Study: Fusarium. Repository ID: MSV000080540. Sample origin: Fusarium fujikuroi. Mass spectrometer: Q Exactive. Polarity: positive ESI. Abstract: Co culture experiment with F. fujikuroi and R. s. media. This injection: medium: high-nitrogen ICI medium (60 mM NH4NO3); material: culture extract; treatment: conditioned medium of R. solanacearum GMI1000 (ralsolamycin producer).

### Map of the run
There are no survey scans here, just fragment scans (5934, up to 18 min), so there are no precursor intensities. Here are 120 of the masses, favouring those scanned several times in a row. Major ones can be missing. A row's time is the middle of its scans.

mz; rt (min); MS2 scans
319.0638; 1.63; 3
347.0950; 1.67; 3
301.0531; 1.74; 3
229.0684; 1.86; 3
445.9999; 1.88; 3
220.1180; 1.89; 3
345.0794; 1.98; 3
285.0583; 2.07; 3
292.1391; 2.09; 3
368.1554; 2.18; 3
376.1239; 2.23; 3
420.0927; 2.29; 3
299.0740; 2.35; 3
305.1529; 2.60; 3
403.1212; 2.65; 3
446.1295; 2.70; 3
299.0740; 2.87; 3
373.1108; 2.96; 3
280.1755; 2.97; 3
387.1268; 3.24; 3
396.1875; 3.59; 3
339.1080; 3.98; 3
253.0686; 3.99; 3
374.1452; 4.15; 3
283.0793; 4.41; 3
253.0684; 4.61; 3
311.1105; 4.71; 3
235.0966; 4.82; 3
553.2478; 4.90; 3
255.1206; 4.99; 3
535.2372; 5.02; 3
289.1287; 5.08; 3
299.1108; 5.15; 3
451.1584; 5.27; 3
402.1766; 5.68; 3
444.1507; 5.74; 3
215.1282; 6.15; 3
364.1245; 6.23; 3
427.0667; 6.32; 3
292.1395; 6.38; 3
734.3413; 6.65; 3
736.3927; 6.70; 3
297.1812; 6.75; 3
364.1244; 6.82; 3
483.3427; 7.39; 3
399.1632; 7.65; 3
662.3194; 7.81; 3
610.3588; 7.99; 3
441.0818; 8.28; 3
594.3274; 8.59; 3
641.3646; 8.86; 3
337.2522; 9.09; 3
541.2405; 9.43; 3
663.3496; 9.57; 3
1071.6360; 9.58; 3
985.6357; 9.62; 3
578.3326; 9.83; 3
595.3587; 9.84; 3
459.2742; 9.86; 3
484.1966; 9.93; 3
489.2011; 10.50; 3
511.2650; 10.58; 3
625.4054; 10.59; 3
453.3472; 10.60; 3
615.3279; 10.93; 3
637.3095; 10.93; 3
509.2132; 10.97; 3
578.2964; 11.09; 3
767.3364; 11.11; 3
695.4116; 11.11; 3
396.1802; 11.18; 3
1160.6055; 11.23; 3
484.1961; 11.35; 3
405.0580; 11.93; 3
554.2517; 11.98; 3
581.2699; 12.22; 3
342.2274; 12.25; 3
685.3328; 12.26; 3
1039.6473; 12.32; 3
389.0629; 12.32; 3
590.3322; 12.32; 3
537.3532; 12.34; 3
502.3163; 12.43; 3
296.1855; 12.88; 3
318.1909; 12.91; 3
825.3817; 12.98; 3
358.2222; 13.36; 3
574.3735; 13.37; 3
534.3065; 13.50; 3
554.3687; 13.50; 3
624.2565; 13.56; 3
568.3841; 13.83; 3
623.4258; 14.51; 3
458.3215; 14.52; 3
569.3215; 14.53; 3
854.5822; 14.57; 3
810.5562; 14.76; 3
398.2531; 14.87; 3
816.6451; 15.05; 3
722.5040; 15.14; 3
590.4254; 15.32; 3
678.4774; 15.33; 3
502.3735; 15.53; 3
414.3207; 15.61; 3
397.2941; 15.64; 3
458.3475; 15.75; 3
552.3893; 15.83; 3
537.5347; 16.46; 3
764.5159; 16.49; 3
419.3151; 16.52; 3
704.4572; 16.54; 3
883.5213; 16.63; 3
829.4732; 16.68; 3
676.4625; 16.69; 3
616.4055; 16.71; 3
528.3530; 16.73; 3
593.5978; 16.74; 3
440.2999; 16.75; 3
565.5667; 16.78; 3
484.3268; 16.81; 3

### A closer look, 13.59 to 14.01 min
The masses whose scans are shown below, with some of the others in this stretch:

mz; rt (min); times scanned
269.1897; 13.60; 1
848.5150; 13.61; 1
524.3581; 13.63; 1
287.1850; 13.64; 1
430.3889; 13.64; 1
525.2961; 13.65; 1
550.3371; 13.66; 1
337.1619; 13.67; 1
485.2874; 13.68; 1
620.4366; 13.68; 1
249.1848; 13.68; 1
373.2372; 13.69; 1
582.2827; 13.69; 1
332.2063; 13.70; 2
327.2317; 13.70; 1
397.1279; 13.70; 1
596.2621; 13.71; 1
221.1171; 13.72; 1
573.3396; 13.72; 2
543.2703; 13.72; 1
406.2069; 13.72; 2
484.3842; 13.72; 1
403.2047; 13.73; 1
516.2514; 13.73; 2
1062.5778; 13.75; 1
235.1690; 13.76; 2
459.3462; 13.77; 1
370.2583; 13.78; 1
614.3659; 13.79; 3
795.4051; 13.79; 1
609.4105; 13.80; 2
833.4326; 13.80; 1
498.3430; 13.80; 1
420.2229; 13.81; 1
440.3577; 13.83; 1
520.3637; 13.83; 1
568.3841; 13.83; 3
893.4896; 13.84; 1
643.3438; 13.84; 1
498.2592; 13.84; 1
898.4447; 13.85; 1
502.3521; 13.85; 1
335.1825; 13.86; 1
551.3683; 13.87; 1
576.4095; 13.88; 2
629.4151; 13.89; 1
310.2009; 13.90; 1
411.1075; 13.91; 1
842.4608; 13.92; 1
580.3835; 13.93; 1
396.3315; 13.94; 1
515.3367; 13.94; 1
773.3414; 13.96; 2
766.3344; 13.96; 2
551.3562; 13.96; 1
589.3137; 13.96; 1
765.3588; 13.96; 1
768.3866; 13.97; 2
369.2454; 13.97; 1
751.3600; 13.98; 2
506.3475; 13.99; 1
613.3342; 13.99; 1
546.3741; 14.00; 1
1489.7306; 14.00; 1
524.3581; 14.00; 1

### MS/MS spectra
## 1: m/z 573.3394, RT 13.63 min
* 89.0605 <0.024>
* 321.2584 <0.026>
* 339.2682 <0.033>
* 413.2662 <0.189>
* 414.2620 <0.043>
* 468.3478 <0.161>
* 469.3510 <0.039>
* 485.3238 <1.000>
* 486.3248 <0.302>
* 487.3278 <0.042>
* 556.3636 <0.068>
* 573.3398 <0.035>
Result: Ion C31H50NaO8+, likely [M+Na]+ of C31H50O8; structure open. Another ion of the same compound would help confirm this. Confidence 0.75.
Fragment ions:
  413.2662 C24H38NaO4+ (loss of C7H12O4)
  468.3478 C27H48O6+•
  485.3238 C28H46NaO5+ (loss of C3H4O3)
  573.3398 C31H50NaO8+ precursor

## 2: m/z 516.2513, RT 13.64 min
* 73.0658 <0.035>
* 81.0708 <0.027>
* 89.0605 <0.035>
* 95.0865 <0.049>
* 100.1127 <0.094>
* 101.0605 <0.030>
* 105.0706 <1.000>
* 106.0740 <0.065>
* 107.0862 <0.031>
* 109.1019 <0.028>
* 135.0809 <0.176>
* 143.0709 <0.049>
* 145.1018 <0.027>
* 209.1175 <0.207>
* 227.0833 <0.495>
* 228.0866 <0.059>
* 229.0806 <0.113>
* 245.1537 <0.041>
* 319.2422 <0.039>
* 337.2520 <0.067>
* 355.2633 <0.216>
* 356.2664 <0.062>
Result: Best ion formula, uncertain: C29H39ClNO5+. Confidence 0.65.
Fragment ions:
  95.0865 C7H11+
  105.0706 C8H9+
  135.0809 C9H11O+
  209.1175 C12H17O3+
  227.0833 C12H16ClO2+
  245.1537 C16H21O2+
  355.2633 C24H35O2+ (loss of C5H4ClNO3)

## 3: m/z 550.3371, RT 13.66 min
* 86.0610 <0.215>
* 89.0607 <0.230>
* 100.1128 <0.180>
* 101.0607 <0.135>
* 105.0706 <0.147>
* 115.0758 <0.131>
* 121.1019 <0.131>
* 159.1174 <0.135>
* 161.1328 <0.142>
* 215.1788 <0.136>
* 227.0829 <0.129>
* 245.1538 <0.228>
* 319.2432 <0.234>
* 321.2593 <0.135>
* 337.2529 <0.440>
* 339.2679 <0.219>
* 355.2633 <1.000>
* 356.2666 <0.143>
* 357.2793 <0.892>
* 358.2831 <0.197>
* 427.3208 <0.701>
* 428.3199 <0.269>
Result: Best ion formula, uncertain: C30H48NO8+. Confidence 0.88.
Fragment ions:
  86.0610 C4H8NO+
  100.1128 C6H14N+
  101.0607 C5H9O2+
  105.0706 C8H9+
  115.0758 C6H11O2+
  121.1019 C9H13+
  159.1174 C12H15+
  161.1328 C12H17+
  245.1538 C16H21O2+
  321.2593 C24H33+
  337.2529 C24H33O+
  339.2679 C24H35O+
  355.2633 C24H35O2+ (loss of C6H13NO6)
  357.2793 C24H37O2+ (loss of C6H11NO6)
  427.3208 C28H43O3+ (loss of C2H5NO5)

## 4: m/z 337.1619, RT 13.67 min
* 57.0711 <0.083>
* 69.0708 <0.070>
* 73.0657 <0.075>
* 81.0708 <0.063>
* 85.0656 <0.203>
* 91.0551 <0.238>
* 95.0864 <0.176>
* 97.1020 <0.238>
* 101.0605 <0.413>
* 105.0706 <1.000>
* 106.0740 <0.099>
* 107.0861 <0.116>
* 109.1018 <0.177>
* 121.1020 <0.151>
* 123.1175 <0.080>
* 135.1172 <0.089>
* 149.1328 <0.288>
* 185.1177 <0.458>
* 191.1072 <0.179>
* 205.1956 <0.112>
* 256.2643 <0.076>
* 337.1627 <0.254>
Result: Ion C16H26NaO6+, likely [M+Na]+ of C16H26O6; structure open. Another ion of the same compound would help confirm this. Confidence 0.72.
Fragment ions:
  69.0708 C5H9+
  73.0657 C4H9O+
  81.0708 C6H9+
  85.0656 C5H9O+
  91.0551 C7H7+
  95.0864 C7H11+
  97.1020 C7H13+
  101.0605 C5H9O2+
  105.0706 C8H9+
  107.0861 C8H11+
  109.1018 C8H13+
  121.1020 C9H13+
  123.1175 C9H15+
  135.1172 C10H15+
  149.1328 C11H17+ (loss of C5H9NaO6)
  185.1177 C10H17O3+ (loss of C6H9NaO3)
  191.1072 C12H15O2+
  337.1627 C16H26NaO6+ precursor

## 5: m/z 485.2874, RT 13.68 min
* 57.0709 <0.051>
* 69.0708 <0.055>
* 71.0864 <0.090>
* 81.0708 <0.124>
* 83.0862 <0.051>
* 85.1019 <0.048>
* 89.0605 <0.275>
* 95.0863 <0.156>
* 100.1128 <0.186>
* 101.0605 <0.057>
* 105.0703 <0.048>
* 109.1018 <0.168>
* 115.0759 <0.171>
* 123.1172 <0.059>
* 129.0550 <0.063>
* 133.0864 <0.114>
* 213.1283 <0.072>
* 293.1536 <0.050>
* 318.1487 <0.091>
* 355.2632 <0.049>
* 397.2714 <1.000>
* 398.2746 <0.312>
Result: Best ion formula, uncertain: C27H42NaO6+. Confidence 0.82. Class: Steroids and steroid derivatives. Another ion of the same compound would help confirm this.
Fragment ions:
  57.0709 C4H9+
  69.0708 C5H9+
  71.0864 C5H11+
  81.0708 C6H9+
  83.0862 C6H11+
  85.1019 C6H13+
  95.0863 C7H11+
  101.0605 C5H9O2+
  105.0703 C8H9+
  109.1018 C8H13+
  115.0759 C6H11O2+
  123.1172 C9H15+
  129.0550 C6H9O3+
  213.1283 C15H17O+
  397.2714 C24H38NaO3+ (loss of C3H4O3)

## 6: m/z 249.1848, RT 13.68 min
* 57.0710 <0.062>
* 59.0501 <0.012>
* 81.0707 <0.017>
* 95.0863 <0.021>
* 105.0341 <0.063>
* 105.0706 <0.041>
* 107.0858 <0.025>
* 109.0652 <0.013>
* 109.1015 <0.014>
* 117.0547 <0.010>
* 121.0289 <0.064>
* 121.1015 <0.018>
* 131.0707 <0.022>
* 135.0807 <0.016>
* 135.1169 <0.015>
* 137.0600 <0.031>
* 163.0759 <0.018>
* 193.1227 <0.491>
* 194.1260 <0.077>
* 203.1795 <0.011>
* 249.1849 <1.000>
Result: Likely 3',5'-Bis(tert-butyl)-4'-hydroxyacetophenone, CC(=O)c1cc(C(C)(C)C)c(O)c(C(C)(C)C)c1 (C16H24O2, [M+H]+). Confidence 0.78.
Fragment ions:
  57.0710 C4H9+ from *C(C)(C)C
  95.0863 C7H11+ (loss of C9H14O2)
  105.0341 C7H5O+ benzoyl
  105.0706 C8H9+ (loss of C8H16O2)
  107.0858 C8H11+ (loss of C8H14O2)
  121.0289 C7H5O2+ (loss of C9H20)
  137.0600 C8H9O2+ (loss of C8H16)
  193.1227 C12H17O2+ from *c1cc(C(C)=O)cc(C(C)(C)C)c1O
  249.1849 C16H25O2+ precursor
Chance of each structure for C16H24O2 [M+H]+:
  3',5'-Bis(tert-butyl)-4'-hydroxyacetophenone, CC(=O)c1cc(C(C)(C)C)c(O)c(C(C)(C)C)c1: 78%
  1-(3,5-dibutyl-4-hydroxyphenyl)ethanone, CCCCc1cc(C(C)=O)cc(CCCC)c1O: 4%
  none of these: 18%

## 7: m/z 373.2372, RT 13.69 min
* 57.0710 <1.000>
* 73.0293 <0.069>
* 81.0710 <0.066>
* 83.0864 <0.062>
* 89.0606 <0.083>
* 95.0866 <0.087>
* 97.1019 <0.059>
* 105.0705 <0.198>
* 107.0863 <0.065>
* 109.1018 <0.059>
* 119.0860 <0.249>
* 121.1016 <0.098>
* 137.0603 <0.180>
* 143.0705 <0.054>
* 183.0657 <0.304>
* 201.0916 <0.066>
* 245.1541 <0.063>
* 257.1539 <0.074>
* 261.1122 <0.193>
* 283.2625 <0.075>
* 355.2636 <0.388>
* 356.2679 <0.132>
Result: Best ion formula, uncertain: C23H33O4+. Another ion of the same compound would help confirm this. Confidence 0.66.
Fragment ions:
  57.0710 C4H9+
  73.0293 C3H5O2+
  81.0710 C6H9+
  83.0864 C6H11+
  95.0866 C7H11+
  97.1019 C7H13+
  105.0705 C8H9+
  107.0863 C8H11+
  109.1018 C8H13+
  119.0860 C9H11+
  121.1016 C9H13+
  137.0603 C8H9O2+
  183.0657 C9H11O4+ (loss of C14H22)
  201.0916 C13H13O2+ (loss of C10H20O2)
  245.1541 C16H21O2+ (loss of C7H12O2)
  257.1539 C17H21O2+ (loss of C6H12O2)
  261.1122 C15H17O4+ (loss of C8H16)

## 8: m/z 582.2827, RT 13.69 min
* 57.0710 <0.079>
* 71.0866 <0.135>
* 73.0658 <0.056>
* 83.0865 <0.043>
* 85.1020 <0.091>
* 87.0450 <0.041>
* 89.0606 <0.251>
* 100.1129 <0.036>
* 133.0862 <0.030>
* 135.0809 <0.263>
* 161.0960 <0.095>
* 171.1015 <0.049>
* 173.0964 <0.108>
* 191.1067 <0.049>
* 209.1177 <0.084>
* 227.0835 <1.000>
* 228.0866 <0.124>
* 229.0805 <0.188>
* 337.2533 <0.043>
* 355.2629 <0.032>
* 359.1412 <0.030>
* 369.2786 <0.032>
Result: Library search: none. Candidate ion formulas, none certain: C29H45NO9P+, score 0.19. Low-mass fragments fit 135.0809 C9H11O+, 89.0606 C4H9O2+, 85.1020 C6H13+. Commonly read as 89.0606 (polyethylene glycol unit), though other structures fit.

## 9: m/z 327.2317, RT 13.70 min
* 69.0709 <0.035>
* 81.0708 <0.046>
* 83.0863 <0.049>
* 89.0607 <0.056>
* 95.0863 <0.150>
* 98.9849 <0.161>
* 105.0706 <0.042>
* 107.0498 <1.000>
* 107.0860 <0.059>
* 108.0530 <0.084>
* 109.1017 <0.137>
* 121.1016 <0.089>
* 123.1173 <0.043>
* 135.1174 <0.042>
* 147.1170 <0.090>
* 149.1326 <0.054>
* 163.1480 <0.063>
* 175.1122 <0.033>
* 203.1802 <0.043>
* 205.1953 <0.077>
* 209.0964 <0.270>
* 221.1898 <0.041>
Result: Ion C22H31O2+, likely [M+H]+ of C22H30O2; structure open. Confidence 0.83.
Fragment ions:
  81.0708 C6H9+
  83.0863 C6H11+
  95.0863 C7H11+
  105.0706 C8H9+
  107.0498 C7H7O+
  107.0860 C8H11+
  109.1017 C8H13+
  121.1016 C9H13+
  123.1173 C9H15+
  135.1174 C10H15+ (loss of C12H16O2)
  147.1170 C11H15+ (loss of C11H16O2)
  149.1326 C11H17+ (loss of C11H14O2)
  163.1480 C12H19+ (loss of C10H12O2)
  203.1802 C15H23+ (loss of C7H8O2)
  205.1953 C15H25+ (loss of C7H6O2)
  221.1898 C15H25O+ (loss of C7H6O)

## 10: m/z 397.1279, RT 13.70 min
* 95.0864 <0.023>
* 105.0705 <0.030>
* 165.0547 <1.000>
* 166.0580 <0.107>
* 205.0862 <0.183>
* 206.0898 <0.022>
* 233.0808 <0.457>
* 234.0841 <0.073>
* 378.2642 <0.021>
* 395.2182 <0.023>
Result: Ion C22H21O7+, likely [M+H]+ of C22H20O7; structure open. Confidence 0.78.
Fragment ions:
  165.0547 C9H9O3+
  205.0862 C12H13O3+ (loss of C10H8O4)
  233.0808 C13H13O4+ (loss of C9H8O3)
Chance of each structure for C22H20O7 [M+H]+:
  CC=CC1=CC2=CC(=O)C(C)(OC(=O)c3c(C)cc(O)cc3OC)C(=O)C2=CO1: 10%
  none of these: 90%

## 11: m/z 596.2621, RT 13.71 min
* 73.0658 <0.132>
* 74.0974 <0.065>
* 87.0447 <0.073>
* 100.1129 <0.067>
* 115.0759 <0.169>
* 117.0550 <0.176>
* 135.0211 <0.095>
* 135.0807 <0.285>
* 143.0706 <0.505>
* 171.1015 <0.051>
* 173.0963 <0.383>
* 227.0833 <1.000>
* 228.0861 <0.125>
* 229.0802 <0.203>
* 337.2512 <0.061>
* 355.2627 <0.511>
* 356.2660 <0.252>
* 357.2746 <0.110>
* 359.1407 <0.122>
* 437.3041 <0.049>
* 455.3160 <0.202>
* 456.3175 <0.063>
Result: Best ion formula, uncertain: C30H43ClNO9+. Confidence 0.88. Class: Benzene and substituted derivatives.
Fragment ions:
  73.0658 C4H9O+
  87.0447 C4H7O2+
  115.0759 C6H11O2+
  117.0550 C5H9O3+
  135.0211 C5H8ClO2+
  135.0807 C9H11O+
  171.1015 C9H15O3+
  173.0963 C12H13O+
  227.0833 C12H16ClO2+
  359.1407 C21H24ClO3+
  455.3160 C29H43O4+ (loss of CClNO5)

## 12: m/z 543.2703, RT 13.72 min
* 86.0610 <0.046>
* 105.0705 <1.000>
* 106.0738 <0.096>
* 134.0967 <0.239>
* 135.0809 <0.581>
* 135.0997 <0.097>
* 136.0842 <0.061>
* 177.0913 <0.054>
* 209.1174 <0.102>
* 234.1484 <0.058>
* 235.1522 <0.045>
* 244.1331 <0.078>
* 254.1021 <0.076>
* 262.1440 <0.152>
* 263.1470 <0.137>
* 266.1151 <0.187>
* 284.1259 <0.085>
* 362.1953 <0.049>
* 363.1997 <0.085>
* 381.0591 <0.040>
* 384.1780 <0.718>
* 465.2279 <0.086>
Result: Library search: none. Formula: undetermined. Low-mass fragments fit 135.0809 C9H11O+, 134.0967 C9H12N+, 105.0705 C8H9+.

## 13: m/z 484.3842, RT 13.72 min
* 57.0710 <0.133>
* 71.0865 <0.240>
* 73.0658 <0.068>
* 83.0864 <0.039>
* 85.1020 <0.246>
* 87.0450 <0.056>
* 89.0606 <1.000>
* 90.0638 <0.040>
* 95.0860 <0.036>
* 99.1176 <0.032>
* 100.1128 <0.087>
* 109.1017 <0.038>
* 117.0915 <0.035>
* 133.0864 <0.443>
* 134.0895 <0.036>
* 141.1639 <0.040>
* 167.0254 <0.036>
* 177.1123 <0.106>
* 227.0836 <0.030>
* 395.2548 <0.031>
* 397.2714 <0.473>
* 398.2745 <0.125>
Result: Tentatively CCCCCCCCCCOCCOCCOCCOCCOCCOCCOCCO or a related isomer (C24H50O8, [M+NH4]+). Confidence 0.51. Class: Organooxygen compounds.
Fragment ions:
  57.0710 C4H9+
  71.0865 C5H11+
  73.0658 C4H9O+
  85.1020 C6H13+
  87.0450 C4H7O2+
  89.0606 C4H9O2+
  133.0864 C6H13O3+
  177.1123 C8H17O4+
Chance of each structure for C24H50O8 [M+NH4]+:
  CCCCCCCCCCOCCOCCOCCOCCOCCOCCOCCO: 41%
  none of these: 59%

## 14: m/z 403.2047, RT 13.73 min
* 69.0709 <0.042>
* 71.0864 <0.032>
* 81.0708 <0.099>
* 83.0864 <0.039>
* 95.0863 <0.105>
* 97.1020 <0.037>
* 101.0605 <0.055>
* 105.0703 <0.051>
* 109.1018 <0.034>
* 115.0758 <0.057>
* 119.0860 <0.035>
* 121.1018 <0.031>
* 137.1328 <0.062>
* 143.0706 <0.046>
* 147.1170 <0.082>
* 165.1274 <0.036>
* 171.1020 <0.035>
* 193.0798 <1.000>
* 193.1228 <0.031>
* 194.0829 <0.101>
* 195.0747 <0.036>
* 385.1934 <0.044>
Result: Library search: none. Candidate ion formulas, none certain: C22H31N2O3S+, score 0.81. If right, neutral C22H30N2O3S, [M+H]+. Under C22H31N2O3S+: assigned ions: 193.0798 C10H13N2S+, 147.1170 C11H15+, 137.1328 C10H17+, 115.0758 C6H11O2+, 105.0703 C8H9+, 101.0605 C5H9O2+, 95.0863 C7H11+, 81.0708 C6H9+, 69.0709 C5H9+.

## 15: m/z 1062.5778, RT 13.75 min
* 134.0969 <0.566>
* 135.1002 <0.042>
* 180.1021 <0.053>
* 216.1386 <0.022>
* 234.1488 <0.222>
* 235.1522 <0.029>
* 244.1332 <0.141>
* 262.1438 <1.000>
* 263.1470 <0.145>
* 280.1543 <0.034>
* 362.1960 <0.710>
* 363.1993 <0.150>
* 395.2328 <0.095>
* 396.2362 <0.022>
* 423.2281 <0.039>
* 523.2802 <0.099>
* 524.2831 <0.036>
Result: Best ion formula, uncertain: C60H80N5O12+. Confidence 0.51.
Fragment ions:
  134.0969 C9H12N+
  180.1021 C10H14NO2+
  234.1488 C14H20NO2+
  244.1332 C15H18NO2+
  262.1438 C15H20NO3+

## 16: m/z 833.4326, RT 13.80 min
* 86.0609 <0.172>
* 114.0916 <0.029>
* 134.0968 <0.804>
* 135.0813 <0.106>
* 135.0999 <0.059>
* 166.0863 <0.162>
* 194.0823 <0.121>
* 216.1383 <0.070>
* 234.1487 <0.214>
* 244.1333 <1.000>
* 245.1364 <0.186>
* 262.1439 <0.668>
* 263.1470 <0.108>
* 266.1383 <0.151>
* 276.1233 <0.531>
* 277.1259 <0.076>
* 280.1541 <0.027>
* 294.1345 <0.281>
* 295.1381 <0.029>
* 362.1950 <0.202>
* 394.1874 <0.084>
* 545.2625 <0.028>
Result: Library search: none. Formula: undetermined. Low-mass fragments fit 135.0813 C9H11O+, 134.0968 C9H12N+, 86.0609 C4H8NO+.

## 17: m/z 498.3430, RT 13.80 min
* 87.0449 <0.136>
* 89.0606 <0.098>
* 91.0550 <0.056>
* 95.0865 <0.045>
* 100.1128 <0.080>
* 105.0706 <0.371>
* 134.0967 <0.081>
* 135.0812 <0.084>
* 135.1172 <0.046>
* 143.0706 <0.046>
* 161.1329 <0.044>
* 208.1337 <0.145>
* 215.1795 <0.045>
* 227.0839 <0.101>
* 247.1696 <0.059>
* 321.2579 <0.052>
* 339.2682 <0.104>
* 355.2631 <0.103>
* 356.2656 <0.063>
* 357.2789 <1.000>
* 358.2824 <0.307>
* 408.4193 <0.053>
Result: Ion C27H48NO7+, likely [M+NH4]+ of C27H44O7; structure open. Confidence 0.80. Class: Steroids and steroid derivatives.
Fragment ions:
  87.0449 C4H7O2+
  91.0550 C7H7+
  95.0865 C7H11+
  105.0706 C8H9+
  135.0812 C9H11O+
  135.1172 C10H15+
  161.1329 C12H17+
  208.1337 C12H18NO2+
  215.1795 C16H23+
  247.1696 C16H23O2+
  321.2579 C24H33+
  339.2682 C24H35O+
  355.2631 C24H35O2+
  357.2789 C24H37O2+

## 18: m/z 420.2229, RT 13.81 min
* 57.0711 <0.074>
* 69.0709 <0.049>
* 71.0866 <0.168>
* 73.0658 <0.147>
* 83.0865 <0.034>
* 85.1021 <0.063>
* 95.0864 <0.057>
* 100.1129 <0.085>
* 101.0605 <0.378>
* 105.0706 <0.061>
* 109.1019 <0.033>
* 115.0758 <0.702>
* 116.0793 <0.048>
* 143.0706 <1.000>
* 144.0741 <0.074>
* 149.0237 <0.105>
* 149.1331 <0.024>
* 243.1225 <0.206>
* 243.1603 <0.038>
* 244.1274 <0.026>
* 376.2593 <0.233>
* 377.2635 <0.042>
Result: Ion C19H34NO9+, likely [M+NH4]+ of C19H30O9; structure open. Confidence 0.82.
Fragment ions:
  57.0711 C4H9+
  69.0709 C5H9+
  71.0866 C5H11+
  73.0658 C4H9O+
  85.1021 C6H13+
  95.0864 C7H11+
  101.0605 C5H9O2+
  105.0706 C8H9+
  115.0758 C6H11O2+
  149.0237 C8H5O3+
  243.1225 C12H19O5+ (loss of C7H15NO4)

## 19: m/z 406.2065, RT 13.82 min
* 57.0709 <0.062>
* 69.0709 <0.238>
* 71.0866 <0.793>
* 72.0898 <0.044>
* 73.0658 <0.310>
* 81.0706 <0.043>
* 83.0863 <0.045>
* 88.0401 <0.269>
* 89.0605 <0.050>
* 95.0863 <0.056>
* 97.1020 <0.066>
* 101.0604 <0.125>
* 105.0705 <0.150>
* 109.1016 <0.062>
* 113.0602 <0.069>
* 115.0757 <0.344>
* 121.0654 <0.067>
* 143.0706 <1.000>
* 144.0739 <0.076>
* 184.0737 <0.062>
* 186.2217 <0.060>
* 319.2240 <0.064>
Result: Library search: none. Formula: undetermined. Low-mass fragments fit 121.0654 C8H9O+, 115.0757 C6H11O2+, 113.0602 C6H9O2+, 109.1016 C8H13+, 105.0705 C8H9+, 101.0604 C5H9O2+, 97.1020 C7H13+, 95.0863 C7H11+, 89.0605 C4H9O2+, 88.0401 C3H6NO2+.

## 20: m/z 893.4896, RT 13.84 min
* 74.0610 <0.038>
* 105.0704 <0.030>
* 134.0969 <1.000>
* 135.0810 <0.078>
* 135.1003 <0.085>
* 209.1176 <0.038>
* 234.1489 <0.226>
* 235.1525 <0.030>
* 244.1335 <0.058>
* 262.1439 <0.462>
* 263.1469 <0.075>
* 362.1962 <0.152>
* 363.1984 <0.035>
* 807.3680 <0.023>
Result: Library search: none. Formula: undetermined. Low-mass fragments fit 135.0810 C9H11O+, 134.0969 C9H12N+.

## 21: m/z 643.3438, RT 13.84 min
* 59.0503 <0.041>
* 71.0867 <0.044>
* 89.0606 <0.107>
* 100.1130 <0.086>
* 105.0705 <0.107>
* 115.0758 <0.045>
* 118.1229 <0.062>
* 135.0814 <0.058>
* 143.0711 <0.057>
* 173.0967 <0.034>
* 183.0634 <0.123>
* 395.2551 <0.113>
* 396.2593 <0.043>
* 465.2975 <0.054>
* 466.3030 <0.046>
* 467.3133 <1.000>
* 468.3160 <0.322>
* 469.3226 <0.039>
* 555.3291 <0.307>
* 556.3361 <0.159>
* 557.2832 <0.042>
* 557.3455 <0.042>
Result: Best ion formula, uncertain: C34H52NaO10+. A better scan would help confirm this. Confidence 0.69.
Fragment ions:
  71.0867 C5H11+
  105.0705 C8H9+
  115.0758 C6H11O2+
  135.0814 C9H11O+
  183.0634 C7H12NaO4+
  465.2975 C28H42NaO4+ (loss of C6H10O6)
  467.3133 C28H44NaO4+ (loss of C6H8O6)
  555.3291 C31H48NaO7+ (loss of C3H4O3)
  557.3455 C31H50NaO7+ (loss of C3H2O3)

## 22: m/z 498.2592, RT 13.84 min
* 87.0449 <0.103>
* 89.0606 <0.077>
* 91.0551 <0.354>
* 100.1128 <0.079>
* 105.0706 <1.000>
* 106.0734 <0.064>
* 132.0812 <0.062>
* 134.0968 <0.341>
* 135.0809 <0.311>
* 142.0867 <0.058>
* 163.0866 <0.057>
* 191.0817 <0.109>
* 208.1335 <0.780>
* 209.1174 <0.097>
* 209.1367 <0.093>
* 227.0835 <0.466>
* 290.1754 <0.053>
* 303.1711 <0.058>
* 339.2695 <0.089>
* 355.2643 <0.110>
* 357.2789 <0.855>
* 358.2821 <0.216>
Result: Best ion formula, uncertain: C27H36N3O6+. Confidence 0.65.
Fragment ions:
  87.0449 C4H7O2+
  91.0551 C7H7+
  100.1128 C6H14N+
  105.0706 C8H9+
  132.0812 C9H10N+
  134.0968 C9H12N+
  135.0809 C9H11O+
  142.0867 C7H12NO2+
  163.0866 C9H11N2O+
  191.0817 C10H11N2O2+
  208.1335 C12H18NO2+
  209.1174 C12H17O3+
  290.1754 C17H24NO3+
  303.1711 C17H23N2O3+ (loss of C10H13NO3)
  339.2695 C24H35O+ (loss of C3HN3O5)
  355.2643 C24H35O2+ (loss of C3HN3O4)

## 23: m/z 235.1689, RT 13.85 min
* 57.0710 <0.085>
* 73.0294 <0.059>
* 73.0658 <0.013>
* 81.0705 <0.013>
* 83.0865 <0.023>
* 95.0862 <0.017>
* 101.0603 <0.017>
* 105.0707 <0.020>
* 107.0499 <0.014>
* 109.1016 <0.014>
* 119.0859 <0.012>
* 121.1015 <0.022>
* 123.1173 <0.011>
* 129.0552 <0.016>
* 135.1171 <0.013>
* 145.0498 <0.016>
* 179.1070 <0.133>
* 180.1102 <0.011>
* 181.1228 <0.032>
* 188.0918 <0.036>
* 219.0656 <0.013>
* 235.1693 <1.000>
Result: The ion is C15H23O2+. Confidence 1.00.
Fragment ions:
  57.0710 C4H9+ (loss of C11H14O2)
  73.0294 C3H5O2+ (loss of C12H18)
  73.0658 C4H9O+ (loss of C11H14O)
  81.0705 C6H9+ (loss of C9H14O2)
  83.0865 C6H11+ (loss of C9H12O2)
  95.0862 C7H11+ (loss of C8H12O2)
  101.0603 C5H9O2+ (loss of C10H14)
  105.0707 C8H9+ (loss of C7H14O2)
  107.0499 C7H7O+ (loss of C8H16O)
  109.1016 C8H13+ (loss of C7H10O2)
  119.0859 C9H11+ (loss of C6H12O2)
  121.1015 C9H13+ (loss of C6H10O2)
  123.1173 C9H15+ (loss of C6H8O2)
  135.1171 C10H15+ (loss of C5H8O2)
  179.1070 C11H15O2+ (loss of C4H8)
  181.1228 C11H17O2+ (loss of C4H6)
  235.1693 C15H23O2+ precursor

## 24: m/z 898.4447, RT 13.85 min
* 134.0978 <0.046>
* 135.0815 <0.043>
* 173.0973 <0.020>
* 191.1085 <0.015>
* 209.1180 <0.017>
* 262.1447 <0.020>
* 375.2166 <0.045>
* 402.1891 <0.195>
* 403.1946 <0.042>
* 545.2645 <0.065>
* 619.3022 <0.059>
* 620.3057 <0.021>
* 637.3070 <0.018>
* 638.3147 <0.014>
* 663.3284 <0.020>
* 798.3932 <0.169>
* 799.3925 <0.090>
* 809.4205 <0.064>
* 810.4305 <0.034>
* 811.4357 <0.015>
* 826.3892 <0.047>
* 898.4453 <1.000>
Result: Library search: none. Formula: undetermined. Low-mass fragments fit 135.0815 C9H11O+.

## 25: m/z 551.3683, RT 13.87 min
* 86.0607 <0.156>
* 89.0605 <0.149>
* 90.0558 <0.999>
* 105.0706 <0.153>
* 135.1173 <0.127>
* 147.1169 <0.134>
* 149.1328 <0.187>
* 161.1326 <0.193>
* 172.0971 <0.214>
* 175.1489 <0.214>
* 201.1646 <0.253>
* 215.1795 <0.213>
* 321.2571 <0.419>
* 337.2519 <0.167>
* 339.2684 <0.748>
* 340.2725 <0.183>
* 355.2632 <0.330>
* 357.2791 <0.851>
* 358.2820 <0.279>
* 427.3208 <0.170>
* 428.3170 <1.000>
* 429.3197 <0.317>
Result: Best ion formula, uncertain: C30H51N2O7+. Confidence 0.90. Class: Steroids and steroid derivatives.
Fragment ions:
  86.0607 C4H8NO+
  90.0558 C3H8NO2+
  105.0706 C8H9+
  135.1173 C10H15+
  147.1169 C11H15+
  149.1328 C11H17+
  161.1326 C12H17+
  172.0971 C8H14NO3+
  175.1489 C13H19+
  201.1646 C15H21+
  215.1795 C16H23+
  339.2684 C24H35O+
  355.2632 C24H35O2+ (loss of C6H16N2O5)
  357.2791 C24H37O2+ (loss of C6H14N2O5)
  427.3208 C28H43O3+ (loss of C2H8N2O4)
  428.3170 C27H42NO3+ (loss of C3H9NO4)

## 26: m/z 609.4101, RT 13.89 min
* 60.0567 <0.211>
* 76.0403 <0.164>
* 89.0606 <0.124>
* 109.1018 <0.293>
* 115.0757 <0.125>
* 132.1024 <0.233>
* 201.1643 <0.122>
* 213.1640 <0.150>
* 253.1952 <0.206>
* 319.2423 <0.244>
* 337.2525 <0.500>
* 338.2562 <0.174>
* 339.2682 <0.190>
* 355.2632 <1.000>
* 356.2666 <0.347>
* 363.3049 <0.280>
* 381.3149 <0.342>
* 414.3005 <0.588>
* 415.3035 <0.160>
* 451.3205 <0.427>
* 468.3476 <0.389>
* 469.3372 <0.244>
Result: The ion is C33H57N2O8+. Confidence 0.97. Class: Steroids and steroid derivatives.
Fragment ions:
  76.0403 C2H6NO2+
  109.1018 C8H13+
  115.0757 C6H11O2+
  132.1024 C6H14NO2+
  201.1643 C15H21+
  213.1640 C16H21+
  253.1952 C19H25+
  319.2423 C24H31+
  339.2682 C24H35O+
  355.2632 C24H35O2+
  381.3149 C27H41O+
  414.3005 C26H40NO3+ (loss of C7H17NO5)
  451.3205 C30H43O3+
  468.3476 C30H46NO3+

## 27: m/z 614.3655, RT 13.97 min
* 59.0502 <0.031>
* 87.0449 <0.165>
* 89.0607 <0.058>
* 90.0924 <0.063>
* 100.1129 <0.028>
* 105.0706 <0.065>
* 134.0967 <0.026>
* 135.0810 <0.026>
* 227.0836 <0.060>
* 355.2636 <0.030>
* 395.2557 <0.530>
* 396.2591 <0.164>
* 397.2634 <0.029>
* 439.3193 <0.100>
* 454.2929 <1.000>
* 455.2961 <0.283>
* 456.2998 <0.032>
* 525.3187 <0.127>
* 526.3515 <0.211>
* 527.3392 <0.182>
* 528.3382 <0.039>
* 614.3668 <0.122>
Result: The ion is C30H57KNO9+. Another ion of the same compound would help confirm this. Confidence 0.92.
Fragment ions:
  87.0449 C4H7O2+
  89.0607 C4H9O2+
  90.0924 C4H12NO+
  105.0706 C8H9+
  227.0836 C13H16KO+
  395.2557 C21H40KO4+
  439.3193 C24H48KO4+ (loss of C6H9NO5)
  454.2929 C23H45KNO5+ (loss of C7H12O4)
  525.3187 C27H50KO7+ (loss of C3H7NO2)
  526.3515 C27H53KNO6+ (loss of C3H4O3)
  614.3668 C30H57KNO9+ precursor

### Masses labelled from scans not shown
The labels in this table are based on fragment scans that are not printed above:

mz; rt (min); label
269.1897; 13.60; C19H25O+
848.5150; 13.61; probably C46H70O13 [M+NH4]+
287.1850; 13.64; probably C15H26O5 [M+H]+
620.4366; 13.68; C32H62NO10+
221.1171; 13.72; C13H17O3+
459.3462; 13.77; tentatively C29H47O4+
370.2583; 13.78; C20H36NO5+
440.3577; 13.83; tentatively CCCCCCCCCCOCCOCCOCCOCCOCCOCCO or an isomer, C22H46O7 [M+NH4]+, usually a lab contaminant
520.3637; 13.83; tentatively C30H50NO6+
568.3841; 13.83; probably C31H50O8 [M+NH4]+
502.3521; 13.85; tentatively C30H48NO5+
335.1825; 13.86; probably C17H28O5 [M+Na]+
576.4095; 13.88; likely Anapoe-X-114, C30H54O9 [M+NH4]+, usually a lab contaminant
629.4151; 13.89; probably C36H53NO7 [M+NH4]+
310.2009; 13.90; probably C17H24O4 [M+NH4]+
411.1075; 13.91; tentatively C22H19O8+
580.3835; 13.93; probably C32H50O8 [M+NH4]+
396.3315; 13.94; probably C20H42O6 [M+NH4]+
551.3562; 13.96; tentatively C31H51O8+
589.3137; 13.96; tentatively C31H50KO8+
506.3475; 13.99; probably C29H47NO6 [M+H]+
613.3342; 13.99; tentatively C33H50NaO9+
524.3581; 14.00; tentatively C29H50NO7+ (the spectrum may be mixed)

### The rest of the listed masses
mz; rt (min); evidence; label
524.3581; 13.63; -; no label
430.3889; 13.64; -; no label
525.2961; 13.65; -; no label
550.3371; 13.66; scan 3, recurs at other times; tentatively C30H48NO8+ (perhaps background, or a peak's tail)
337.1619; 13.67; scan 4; probably C16H26O6 [M+Na]+
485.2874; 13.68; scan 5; tentatively C27H42NaO6+
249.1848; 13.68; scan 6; likely 3',5'-Bis(tert-butyl)-4'-hydroxyacetophenone, C16H24O2 [M+H]+, usually a lab contaminant
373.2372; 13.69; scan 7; tentatively C23H33O4+
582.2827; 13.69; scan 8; no label
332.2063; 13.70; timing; probably [M+NH4]+ of the molecule that gives 337.1619 (C16H26O6)
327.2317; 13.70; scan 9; probably C22H30O2 [M+H]+
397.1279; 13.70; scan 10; probably C22H20O7 [M+H]+
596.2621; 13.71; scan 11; tentatively C30H43ClNO9+
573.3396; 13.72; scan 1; probably C31H50O8 [M+Na]+
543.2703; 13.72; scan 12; no label
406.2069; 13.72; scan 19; no label
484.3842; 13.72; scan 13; tentatively CCCCCCCCCCOCCOCCOCCOCCOCCOCCOCCO or an isomer, C24H50O8 [M+NH4]+, usually a lab contaminant
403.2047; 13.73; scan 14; no label
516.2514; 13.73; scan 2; tentatively C29H39ClNO5+
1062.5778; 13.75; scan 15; tentatively C60H80N5O12+
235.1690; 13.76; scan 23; C15H23O2+
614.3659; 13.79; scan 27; probably C30H57KNO9+
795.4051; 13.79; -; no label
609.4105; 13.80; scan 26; C33H57N2O8+
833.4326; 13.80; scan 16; no label
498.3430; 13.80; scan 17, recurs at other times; probably C27H44O7 [M+NH4]+ (perhaps background, or a peak's tail)
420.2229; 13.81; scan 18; probably C19H30O9 [M+NH4]+
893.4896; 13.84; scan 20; no label
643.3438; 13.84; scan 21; tentatively C34H52NaO10+
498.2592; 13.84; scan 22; tentatively C27H36N3O6+
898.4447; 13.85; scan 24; no label
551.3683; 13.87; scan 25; tentatively C30H51N2O7+
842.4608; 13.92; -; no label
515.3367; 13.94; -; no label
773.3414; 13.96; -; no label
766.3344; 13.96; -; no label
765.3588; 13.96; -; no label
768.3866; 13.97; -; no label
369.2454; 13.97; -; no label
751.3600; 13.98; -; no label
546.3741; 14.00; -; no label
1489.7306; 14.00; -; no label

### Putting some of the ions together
- At 13.67 min, 2 masses probably come from one molecule, C16H26O6: 337.1619 [M+Na]+ and 332.2063 [M+NH4]+.